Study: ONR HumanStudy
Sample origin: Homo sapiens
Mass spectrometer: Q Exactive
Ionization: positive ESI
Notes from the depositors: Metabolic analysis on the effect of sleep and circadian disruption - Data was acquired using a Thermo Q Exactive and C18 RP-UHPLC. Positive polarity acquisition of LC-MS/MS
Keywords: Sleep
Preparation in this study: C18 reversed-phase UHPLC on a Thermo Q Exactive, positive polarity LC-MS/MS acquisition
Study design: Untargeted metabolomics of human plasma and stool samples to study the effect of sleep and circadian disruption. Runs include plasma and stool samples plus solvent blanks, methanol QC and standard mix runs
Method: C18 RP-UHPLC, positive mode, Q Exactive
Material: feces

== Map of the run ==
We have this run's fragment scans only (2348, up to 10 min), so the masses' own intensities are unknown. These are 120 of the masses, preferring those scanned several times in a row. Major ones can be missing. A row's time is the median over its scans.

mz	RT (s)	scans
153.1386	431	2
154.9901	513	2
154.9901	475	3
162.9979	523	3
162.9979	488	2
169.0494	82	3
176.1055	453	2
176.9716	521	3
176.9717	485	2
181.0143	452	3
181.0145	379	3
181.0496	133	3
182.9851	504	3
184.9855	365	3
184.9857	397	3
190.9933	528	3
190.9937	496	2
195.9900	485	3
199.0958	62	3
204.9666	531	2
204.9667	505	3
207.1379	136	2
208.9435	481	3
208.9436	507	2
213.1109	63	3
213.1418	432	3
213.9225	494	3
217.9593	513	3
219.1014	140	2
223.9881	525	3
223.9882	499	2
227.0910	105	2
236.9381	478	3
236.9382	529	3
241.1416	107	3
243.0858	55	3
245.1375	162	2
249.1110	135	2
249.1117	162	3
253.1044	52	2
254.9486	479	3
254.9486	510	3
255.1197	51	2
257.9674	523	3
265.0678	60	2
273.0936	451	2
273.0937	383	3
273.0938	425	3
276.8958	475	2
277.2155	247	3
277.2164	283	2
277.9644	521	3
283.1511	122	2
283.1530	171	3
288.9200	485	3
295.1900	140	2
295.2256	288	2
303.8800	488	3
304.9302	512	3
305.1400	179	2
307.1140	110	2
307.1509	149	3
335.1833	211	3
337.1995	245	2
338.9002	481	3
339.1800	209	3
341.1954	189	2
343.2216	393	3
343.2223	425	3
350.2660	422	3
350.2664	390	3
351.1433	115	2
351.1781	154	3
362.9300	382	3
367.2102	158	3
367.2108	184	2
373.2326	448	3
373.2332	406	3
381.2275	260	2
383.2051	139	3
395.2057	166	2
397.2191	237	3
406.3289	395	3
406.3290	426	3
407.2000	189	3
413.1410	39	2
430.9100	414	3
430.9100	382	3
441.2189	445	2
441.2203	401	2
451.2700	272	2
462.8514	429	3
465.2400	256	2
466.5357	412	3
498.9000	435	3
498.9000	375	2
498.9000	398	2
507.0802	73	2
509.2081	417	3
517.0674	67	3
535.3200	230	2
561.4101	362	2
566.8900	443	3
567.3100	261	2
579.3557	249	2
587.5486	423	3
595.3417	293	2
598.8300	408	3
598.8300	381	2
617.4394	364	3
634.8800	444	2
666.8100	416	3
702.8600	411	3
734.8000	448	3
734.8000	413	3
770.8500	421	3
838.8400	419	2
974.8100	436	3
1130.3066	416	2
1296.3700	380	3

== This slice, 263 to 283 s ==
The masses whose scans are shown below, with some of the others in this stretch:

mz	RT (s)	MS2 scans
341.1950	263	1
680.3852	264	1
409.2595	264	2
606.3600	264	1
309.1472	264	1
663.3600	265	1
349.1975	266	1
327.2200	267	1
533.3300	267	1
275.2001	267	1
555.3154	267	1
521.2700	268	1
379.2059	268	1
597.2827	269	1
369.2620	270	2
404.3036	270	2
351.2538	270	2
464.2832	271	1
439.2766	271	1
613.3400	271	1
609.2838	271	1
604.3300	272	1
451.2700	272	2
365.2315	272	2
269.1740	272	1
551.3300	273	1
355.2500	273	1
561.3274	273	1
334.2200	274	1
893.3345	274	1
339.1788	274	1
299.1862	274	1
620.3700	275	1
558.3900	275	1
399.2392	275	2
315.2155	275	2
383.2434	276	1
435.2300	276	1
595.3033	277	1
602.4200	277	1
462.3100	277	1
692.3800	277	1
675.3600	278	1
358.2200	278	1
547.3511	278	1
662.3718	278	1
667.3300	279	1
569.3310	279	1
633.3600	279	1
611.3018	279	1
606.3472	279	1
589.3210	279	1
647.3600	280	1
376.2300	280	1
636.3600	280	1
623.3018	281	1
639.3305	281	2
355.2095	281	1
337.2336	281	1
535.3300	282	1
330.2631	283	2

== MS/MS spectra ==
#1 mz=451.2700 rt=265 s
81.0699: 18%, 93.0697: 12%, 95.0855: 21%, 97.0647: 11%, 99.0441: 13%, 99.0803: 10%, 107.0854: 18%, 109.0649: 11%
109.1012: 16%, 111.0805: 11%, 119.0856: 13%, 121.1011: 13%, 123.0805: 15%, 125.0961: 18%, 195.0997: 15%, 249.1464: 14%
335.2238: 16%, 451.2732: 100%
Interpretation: Best ion formula, uncertain: C25H39O7+. This scan alone may not settle the call.
Peaks: 81.0699 C6H9+; 93.0697 C7H9+; 95.0855 C7H11+; 97.0647 C6H9O+; 99.0441 C5H7O2+; 99.0803 C6H11O+; 107.0854 C8H11+; 109.0649 C7H9O+; 109.1012 C8H13+; 111.0805 C7H11O+; 119.0856 C9H11+; 195.0997 C11H15O3+; 249.1464 C15H21O3+; 335.2238 C20H31O4+; 451.2732 precursor

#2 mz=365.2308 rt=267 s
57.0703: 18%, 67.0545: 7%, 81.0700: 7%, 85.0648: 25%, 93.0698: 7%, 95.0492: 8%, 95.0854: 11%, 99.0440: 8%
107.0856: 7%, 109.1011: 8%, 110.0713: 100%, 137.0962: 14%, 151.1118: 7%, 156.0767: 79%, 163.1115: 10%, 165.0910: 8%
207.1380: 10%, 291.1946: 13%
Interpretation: Best ion formula, uncertain: C21H33O5+.
Peaks: 57.0703 C4H9+; 67.0545 C5H7+; 81.0700 C6H9+; 85.0648 C5H9O+; 93.0698 C7H9+; 95.0492 C6H7O+; 95.0854 C7H11+; 99.0440 C5H7O2+; 107.0856 C8H11+; 109.1011 C8H13+; 137.0962 C9H13O+; 151.1118 C10H15O+; 163.1115 C11H15O+; 165.0910 C10H13O2+; 207.1380 C13H19O2+; 291.1946 C18H27O3+ loss of C3H6O2

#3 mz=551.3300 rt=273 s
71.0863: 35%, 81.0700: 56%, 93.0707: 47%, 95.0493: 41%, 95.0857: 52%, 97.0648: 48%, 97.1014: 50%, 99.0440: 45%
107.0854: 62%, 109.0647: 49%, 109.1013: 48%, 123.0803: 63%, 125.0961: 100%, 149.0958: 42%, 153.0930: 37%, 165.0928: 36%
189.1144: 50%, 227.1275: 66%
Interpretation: By mass alone: 109.1013 C8H13+, 97.1014 C7H13+, 95.0857 C7H11+, 93.0707 C7H9+, 71.0863 C5H11+. Formula: undetermined. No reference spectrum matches.

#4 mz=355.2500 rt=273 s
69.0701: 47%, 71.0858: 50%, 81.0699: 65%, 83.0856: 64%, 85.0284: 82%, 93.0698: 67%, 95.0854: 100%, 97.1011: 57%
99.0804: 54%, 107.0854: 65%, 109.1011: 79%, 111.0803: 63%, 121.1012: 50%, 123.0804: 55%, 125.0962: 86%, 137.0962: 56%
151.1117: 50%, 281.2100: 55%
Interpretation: Best ion formula, uncertain: C20H35O5+.
Peaks: 69.0701 C5H9+; 71.0858 C5H11+; 81.0699 C6H9+; 83.0856 C6H11+; 85.0284 C4H5O2+; 93.0698 C7H9+; 95.0854 C7H11+; 97.1011 C7H13+; 99.0804 C6H11O+; 107.0854 C8H11+; 109.1011 C8H13+; 111.0803 C7H11O+; 137.0962 C9H13O+; 151.1117 C10H15O+; 281.2100 C17H29O3+ loss of C3H6O2

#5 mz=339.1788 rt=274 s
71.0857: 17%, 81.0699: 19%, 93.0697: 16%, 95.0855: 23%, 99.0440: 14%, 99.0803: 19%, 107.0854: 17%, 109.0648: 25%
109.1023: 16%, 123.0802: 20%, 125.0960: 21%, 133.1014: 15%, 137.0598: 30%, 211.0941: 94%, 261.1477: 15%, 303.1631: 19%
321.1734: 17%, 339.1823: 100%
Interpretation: By mass alone: 133.1014 C10H13+, 109.1023 C8H13+, 71.0857 C5H11+. Formula: undetermined. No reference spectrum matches.

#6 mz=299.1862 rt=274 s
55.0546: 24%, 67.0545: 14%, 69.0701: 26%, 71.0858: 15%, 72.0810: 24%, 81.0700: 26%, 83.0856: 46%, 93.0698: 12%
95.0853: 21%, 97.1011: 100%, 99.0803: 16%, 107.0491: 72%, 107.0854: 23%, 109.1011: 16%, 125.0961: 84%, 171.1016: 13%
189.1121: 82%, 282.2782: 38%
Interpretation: Best ion formula, uncertain: C16H27O5+.
Peaks: 55.0546 C4H7+; 67.0545 C5H7+; 69.0701 C5H9+; 71.0858 C5H11+; 81.0700 C6H9+; 83.0856 C6H11+; 93.0698 C7H9+; 95.0853 C7H11+; 97.1011 C7H13+; 99.0803 C6H11O+; 107.0491 C7H7O+; 107.0854 C8H11+; 109.1011 C8H13+; 171.1016 C9H15O3+; 189.1121 C9H17O4+

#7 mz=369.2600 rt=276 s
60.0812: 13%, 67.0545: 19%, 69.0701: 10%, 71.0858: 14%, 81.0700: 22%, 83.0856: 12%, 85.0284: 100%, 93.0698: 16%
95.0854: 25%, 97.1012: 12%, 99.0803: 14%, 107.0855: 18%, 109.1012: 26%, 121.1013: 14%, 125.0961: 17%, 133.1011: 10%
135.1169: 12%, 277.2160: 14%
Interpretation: Best ion formula, uncertain: C19H38NaO5+.
Peaks: 67.0545 C5H7+; 69.0701 C5H9+; 71.0858 C5H11+; 81.0700 C6H9+; 83.0856 C6H11+; 85.0284 C4H5O2+; 93.0698 C7H9+; 95.0854 C7H11+; 97.1012 C7H13+; 99.0803 C6H11O+; 107.0855 C8H11+; 109.1012 C8H13+; 133.1011 C10H13+; 135.1169 C10H15+

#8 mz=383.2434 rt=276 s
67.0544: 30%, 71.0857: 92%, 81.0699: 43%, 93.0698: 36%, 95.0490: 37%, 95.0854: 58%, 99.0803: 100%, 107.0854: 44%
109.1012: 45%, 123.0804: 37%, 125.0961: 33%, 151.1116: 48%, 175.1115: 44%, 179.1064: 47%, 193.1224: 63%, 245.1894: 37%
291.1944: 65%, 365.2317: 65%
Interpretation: Best ion formula, uncertain: C21H35O6+.
Peaks: 67.0544 C5H7+; 71.0857 C5H11+; 81.0699 C6H9+; 93.0698 C7H9+; 95.0490 C6H7O+; 95.0854 C7H11+; 99.0803 C6H11O+; 107.0854 C8H11+; 109.1012 C8H13+; 151.1116 C10H15O+; 175.1115 C12H15O+; 179.1064 C11H15O2+; 193.1224 C12H17O2+; 245.1894 C17H25O+; 291.1944 C18H27O3+ loss of C3H8O3; 365.2317 C21H33O5+ loss of H2O

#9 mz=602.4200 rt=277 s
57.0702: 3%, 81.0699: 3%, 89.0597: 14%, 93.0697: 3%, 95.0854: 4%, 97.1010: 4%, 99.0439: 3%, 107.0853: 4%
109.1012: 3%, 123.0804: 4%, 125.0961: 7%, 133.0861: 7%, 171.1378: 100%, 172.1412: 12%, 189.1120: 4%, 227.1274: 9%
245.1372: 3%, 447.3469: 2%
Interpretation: By mass alone: 89.0597 C4H9O2+. Formula candidates: C39H56NO4+, score 0.13. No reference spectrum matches.

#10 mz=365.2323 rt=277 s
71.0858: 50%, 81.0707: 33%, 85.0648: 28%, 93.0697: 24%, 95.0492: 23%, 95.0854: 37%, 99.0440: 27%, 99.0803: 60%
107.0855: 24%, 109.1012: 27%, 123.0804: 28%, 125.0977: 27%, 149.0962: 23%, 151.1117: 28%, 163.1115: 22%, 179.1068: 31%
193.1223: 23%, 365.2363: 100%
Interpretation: Best ion formula, uncertain: C21H33O5+. This scan alone may not settle the call.
Peaks: 71.0858 C5H11+; 81.0707 C6H9+; 85.0648 C5H9O+; 93.0697 C7H9+; 95.0492 C6H7O+; 95.0854 C7H11+; 99.0440 C5H7O2+; 99.0803 C6H11O+; 107.0855 C8H11+; 109.1012 C8H13+; 149.0962 C10H13O+; 151.1117 C10H15O+; 163.1115 C11H15O+; 179.1068 C11H15O2+; 193.1223 C12H17O2+; 365.2363 precursor

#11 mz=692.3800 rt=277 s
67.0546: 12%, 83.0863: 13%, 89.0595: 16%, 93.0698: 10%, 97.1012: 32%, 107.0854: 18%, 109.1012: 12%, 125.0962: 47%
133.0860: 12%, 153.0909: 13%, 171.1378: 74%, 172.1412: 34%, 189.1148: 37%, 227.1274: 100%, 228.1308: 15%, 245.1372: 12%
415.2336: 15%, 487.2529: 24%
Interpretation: Best ion formula, uncertain: C33H58NO14+. This scan alone may not settle the call.
Peaks: 67.0546 C5H7+; 83.0863 C6H11+; 89.0595 C4H9O2+; 93.0698 C7H9+; 97.1012 C7H13+; 107.0854 C8H11+; 109.1012 C8H13+; 133.0860 C6H13O3+; 153.0909 C9H13O2+; 171.1378 C10H19O2+; 227.1274 C12H19O4+; 245.1372 C12H21O5+; 415.2336 C21H35O8+; 487.2529 C24H39O10+

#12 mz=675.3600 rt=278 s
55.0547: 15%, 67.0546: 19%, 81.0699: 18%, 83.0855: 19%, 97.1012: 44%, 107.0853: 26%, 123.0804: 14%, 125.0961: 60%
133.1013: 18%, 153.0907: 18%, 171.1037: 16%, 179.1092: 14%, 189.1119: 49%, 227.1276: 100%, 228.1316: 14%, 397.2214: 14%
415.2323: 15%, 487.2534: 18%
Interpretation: Best ion formula, uncertain: C33H55O14+. Another ion of the same compound would help confirm this.
Peaks: 55.0547 C4H7+; 67.0546 C5H7+; 81.0699 C6H9+; 83.0855 C6H11+; 97.1012 C7H13+; 107.0853 C8H11+; 133.1013 C10H13+; 153.0907 C9H13O2+; 189.1119 C9H17O4+; 227.1276 C12H19O4+; 397.2214 C21H33O7+; 415.2323 C21H35O8+; 487.2534 C24H39O10+

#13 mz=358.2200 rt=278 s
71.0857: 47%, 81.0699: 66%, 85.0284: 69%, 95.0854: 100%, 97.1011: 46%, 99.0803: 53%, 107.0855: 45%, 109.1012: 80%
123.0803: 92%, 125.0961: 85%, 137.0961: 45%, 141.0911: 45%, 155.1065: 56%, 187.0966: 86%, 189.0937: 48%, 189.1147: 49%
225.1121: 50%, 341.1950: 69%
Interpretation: The ion is C18H32NO6+.
Peaks: 71.0857 C5H11+; 81.0699 C6H9+; 85.0284 C4H5O2+; 95.0854 C7H11+; 97.1011 C7H13+; 99.0803 C6H11O+; 107.0855 C8H11+; 109.1012 C8H13+; 137.0961 C9H13O+; 141.0911 C8H13O2+; 155.1065 C9H15O2+; 187.0966 C9H15O4+; 225.1121 C12H17O4+; 341.1950 C18H29O6+ loss of NH3

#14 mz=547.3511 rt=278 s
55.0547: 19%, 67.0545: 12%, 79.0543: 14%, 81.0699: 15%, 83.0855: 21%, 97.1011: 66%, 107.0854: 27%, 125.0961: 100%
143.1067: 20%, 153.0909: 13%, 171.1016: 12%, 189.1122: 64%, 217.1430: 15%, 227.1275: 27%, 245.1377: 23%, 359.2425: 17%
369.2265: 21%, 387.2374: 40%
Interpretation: Best ion formula, uncertain: C28H51O10+. Another ion of the same compound would help confirm this.
Peaks: 55.0547 C4H7+; 67.0545 C5H7+; 79.0543 C6H7+; 81.0699 C6H9+; 83.0855 C6H11+; 97.1011 C7H13+; 107.0854 C8H11+; 143.1067 C8H15O2+; 153.0909 C9H13O2+; 171.1016 C9H15O3+; 189.1122 C9H17O4+; 217.1430 C11H21O4+; 227.1275 C12H19O4+; 245.1377 C12H21O5+; 359.2425 C19H35O6+; 369.2265 C20H33O6+; 387.2374 C20H35O7+

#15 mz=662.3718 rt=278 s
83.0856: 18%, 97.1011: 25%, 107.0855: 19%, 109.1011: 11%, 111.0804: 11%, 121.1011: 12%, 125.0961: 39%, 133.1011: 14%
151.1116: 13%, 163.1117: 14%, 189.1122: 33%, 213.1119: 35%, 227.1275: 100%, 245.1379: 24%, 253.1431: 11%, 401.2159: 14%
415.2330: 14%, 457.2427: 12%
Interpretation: Best ion formula, uncertain: C32H56NO13+.
Peaks: 83.0856 C6H11+; 97.1011 C7H13+; 107.0855 C8H11+; 109.1011 C8H13+; 111.0804 C7H11O+; 133.1011 C10H13+; 151.1116 C10H15O+; 163.1117 C11H15O+; 189.1122 C9H17O4+; 213.1119 C11H17O4+; 227.1275 C12H19O4+; 245.1379 C12H21O5+; 253.1431 C14H21O4+; 401.2159 C20H33O8+; 415.2330 C21H35O8+; 457.2427 C23H37O9+

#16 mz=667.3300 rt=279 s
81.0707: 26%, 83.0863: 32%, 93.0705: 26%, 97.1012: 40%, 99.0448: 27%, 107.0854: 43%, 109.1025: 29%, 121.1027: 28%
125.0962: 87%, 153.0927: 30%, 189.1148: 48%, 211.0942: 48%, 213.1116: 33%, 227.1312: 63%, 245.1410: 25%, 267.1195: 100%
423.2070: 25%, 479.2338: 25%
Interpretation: Best ion formula, uncertain: C32H52NaO13+. Another ion of the same compound would help confirm this.
Peaks: 81.0707 C6H9+; 83.0863 C6H11+; 93.0705 C7H9+; 97.1012 C7H13+; 99.0448 C5H7O2+; 107.0854 C8H11+; 109.1025 C8H13+

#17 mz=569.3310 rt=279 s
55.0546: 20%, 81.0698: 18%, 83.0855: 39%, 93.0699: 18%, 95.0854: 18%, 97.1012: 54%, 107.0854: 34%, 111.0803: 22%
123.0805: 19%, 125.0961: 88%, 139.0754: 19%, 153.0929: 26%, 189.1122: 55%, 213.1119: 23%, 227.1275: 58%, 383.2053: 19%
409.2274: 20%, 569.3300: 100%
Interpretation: Best ion formula, uncertain: C28H50NaO10+.
Peaks: 55.0546 C4H7+; 81.0698 C6H9+; 83.0855 C6H11+; 93.0699 C7H9+; 95.0854 C7H11+; 97.1012 C7H13+; 107.0854 C8H11+; 111.0803 C7H11O+; 139.0754 C8H11O2+; 189.1122 C9H17O4+; 569.3300 precursor

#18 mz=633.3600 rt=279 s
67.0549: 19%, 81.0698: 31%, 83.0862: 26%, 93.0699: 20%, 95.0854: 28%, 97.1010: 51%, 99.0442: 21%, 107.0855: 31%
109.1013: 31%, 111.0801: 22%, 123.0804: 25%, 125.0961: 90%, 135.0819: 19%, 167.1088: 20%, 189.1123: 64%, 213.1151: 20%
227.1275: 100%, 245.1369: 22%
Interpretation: By mass alone: 97.1010 C7H13+, 83.0862 C6H11+, 67.0549 C5H7+. Formula: undetermined. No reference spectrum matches.

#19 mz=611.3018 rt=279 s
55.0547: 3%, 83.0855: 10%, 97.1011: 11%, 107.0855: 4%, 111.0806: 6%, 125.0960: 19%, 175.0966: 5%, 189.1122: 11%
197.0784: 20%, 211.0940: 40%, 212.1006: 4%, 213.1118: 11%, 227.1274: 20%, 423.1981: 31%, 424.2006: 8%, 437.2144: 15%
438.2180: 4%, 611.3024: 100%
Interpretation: Best ion formula, uncertain: C29H48NaO12+.
Peaks: 55.0547 C4H7+; 83.0855 C6H11+; 97.1011 C7H13+; 107.0855 C8H11+; 111.0806 C7H11O+; 175.0966 C8H15O4+; 189.1122 C9H17O4+; 197.0784 C8H14NaO4+; 211.0940 C9H16NaO4+; 611.3024 precursor

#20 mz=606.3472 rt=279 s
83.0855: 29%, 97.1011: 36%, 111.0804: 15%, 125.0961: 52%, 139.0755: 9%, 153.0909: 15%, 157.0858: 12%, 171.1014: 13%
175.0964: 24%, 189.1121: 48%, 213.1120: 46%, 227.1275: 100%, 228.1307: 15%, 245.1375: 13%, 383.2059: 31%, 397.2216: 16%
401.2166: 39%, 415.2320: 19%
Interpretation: Best ion formula, uncertain: C29H52NO12+.
Peaks: 83.0855 C6H11+; 97.1011 C7H13+; 111.0804 C7H11O+; 139.0755 C8H11O2+; 153.0909 C9H13O2+; 157.0858 C8H13O3+; 171.1014 C9H15O3+; 175.0964 C8H15O4+; 189.1121 C9H17O4+; 213.1120 C11H17O4+; 227.1275 C12H19O4+; 245.1375 C12H21O5+; 383.2059 C20H31O7+; 397.2216 C21H33O7+; 401.2166 C20H33O8+; 415.2320 C21H35O8+

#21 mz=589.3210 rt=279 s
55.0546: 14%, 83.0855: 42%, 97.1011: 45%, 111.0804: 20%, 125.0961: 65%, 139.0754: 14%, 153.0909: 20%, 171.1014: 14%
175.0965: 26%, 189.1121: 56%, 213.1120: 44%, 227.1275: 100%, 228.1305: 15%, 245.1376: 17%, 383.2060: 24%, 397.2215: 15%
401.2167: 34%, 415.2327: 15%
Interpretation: Best ion formula, uncertain: C29H49O12+.
Peaks: 55.0546 C4H7+; 83.0855 C6H11+; 97.1011 C7H13+; 111.0804 C7H11O+; 139.0754 C8H11O2+; 153.0909 C9H13O2+; 171.1014 C9H15O3+; 175.0965 C8H15O4+; 189.1121 C9H17O4+; 213.1120 C11H17O4+; 227.1275 C12H19O4+; 245.1376 C12H21O5+; 383.2060 C20H31O7+; 397.2215 C21H33O7+; 401.2167 C20H33O8+; 415.2327 C21H35O8+

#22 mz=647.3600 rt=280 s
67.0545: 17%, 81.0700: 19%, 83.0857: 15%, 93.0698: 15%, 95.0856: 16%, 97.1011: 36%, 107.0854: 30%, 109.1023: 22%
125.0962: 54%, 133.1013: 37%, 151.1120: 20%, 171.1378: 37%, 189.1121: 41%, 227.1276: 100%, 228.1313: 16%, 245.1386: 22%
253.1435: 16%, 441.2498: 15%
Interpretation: Best ion formula, uncertain: C32H55O13+.
Peaks: 67.0545 C5H7+; 81.0700 C6H9+; 83.0857 C6H11+; 93.0698 C7H9+; 95.0856 C7H11+; 97.1011 C7H13+; 107.0854 C8H11+; 109.1023 C8H13+; 133.1013 C10H13+; 151.1120 C10H15O+; 171.1378 C10H19O2+; 189.1121 C9H17O4+; 227.1276 C12H19O4+; 245.1386 C12H21O5+; 253.1435 C14H21O4+; 441.2498 C23H37O8+

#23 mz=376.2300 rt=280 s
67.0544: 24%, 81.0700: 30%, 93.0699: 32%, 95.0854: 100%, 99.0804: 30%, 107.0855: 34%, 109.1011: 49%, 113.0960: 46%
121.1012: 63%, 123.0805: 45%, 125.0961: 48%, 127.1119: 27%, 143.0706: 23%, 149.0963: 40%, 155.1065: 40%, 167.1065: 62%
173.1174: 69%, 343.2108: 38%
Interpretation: Best ion formula, uncertain: C18H34NO7+.
Peaks: 67.0544 C5H7+; 81.0700 C6H9+; 93.0699 C7H9+; 95.0854 C7H11+; 99.0804 C6H11O+; 107.0855 C8H11+; 109.1011 C8H13+; 113.0960 C7H13O+; 127.1119 C8H15O+; 143.0706 C7H11O3+; 149.0963 C10H13O+; 155.1065 C9H15O2+; 167.1065 C10H15O2+; 173.1174 C9H17O3+

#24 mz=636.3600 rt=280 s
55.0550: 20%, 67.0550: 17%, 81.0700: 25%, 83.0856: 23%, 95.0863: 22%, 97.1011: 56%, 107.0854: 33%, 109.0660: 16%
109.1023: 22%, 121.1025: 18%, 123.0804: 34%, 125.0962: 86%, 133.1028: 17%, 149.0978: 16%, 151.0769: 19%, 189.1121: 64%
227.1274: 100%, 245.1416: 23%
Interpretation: Best ion formula, uncertain: C30H54NO13+. This scan alone may not settle the call.
Peaks: 55.0550 C4H7+; 67.0550 C5H7+; 81.0700 C6H9+; 83.0856 C6H11+; 95.0863 C7H11+; 97.1011 C7H13+; 107.0854 C8H11+; 109.0660 C7H9O+; 109.1023 C8H13+; 133.1028 C10H13+; 151.0769 C9H11O2+; 189.1121 C9H17O4+; 227.1274 C12H19O4+

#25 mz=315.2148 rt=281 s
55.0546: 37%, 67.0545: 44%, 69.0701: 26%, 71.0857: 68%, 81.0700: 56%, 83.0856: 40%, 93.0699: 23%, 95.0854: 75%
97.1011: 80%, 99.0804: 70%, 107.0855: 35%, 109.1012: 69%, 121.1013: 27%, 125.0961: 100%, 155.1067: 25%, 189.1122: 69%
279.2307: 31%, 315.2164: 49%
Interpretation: Best ion formula, uncertain: C17H31O5+.
Peaks: 55.0546 C4H7+; 67.0545 C5H7+; 69.0701 C5H9+; 71.0857 C5H11+; 81.0700 C6H9+; 83.0856 C6H11+; 93.0699 C7H9+; 95.0854 C7H11+; 97.1011 C7H13+; 99.0804 C6H11O+; 107.0855 C8H11+; 109.1012 C8H13+; 155.1067 C9H15O2+; 189.1122 C9H17O4+; 315.2164 precursor

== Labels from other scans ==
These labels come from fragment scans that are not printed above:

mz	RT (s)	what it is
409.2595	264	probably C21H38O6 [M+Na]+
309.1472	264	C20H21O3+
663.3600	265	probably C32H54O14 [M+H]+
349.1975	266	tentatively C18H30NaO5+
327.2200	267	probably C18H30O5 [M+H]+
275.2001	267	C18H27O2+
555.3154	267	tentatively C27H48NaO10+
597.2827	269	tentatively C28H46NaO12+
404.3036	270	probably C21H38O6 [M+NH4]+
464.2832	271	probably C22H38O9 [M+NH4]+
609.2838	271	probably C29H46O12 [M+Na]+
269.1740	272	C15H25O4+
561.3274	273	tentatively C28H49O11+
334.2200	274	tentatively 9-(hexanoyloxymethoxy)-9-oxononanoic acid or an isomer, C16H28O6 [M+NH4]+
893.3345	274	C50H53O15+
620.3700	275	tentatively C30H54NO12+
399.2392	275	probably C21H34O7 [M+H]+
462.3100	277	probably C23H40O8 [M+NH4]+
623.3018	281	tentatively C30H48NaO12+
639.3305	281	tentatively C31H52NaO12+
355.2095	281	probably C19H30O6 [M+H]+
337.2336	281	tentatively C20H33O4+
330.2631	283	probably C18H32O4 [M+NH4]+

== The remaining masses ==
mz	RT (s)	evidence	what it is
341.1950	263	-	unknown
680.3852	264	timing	probably [M+NH4]+ of the molecule that gives 663.3600 (C32H54O14)
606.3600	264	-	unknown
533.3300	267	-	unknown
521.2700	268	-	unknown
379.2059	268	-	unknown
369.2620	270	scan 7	tentatively C19H38NaO5+
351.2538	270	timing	probably [M+H-2H2O]+ of the molecule that gives 404.3036 (C21H38O6)
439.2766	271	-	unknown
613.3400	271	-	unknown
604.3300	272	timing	probably [M+NH4]+ of the molecule that gives 609.2838 (C29H46O12)
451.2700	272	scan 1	tentatively C25H39O7+
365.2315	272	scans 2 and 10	tentatively C21H33O5+
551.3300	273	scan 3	unknown
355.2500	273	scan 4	tentatively C20H35O5+
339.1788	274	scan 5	unknown
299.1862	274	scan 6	tentatively C16H27O5+
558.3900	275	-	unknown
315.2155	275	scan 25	tentatively C17H31O5+
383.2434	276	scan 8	tentatively C21H35O6+
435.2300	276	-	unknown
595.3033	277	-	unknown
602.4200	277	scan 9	unknown
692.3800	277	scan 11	tentatively C33H58NO14+
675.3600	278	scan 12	tentatively C33H55O14+
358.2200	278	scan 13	C18H32NO6+
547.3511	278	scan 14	tentatively C28H51O10+
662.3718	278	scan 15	tentatively C32H56NO13+
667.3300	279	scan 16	tentatively C32H52NaO13+
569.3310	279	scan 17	tentatively C28H50NaO10+
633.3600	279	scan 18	unknown
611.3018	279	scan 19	tentatively C29H48NaO12+
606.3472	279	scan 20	tentatively C29H52NO12+
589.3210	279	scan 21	tentatively C29H49O12+
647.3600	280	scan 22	tentatively C32H55O13+
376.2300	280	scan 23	tentatively C18H34NO7+
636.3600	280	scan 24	tentatively C30H54NO13+
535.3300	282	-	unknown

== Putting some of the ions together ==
- At 265 s, 2 masses probably come from one molecule, C32H54O14: 663.3600 [M+H]+ and 680.3852 [M+NH4]+.
- At 270 s, 2 masses probably come from one molecule, C21H38O6: 404.3036 [M+NH4]+ and 351.2538 [M+H-2H2O]+.
- At 271 s, 2 masses probably come from one molecule, C29H46O12: 609.2838 [M+Na]+ and 604.3300 [M+NH4]+.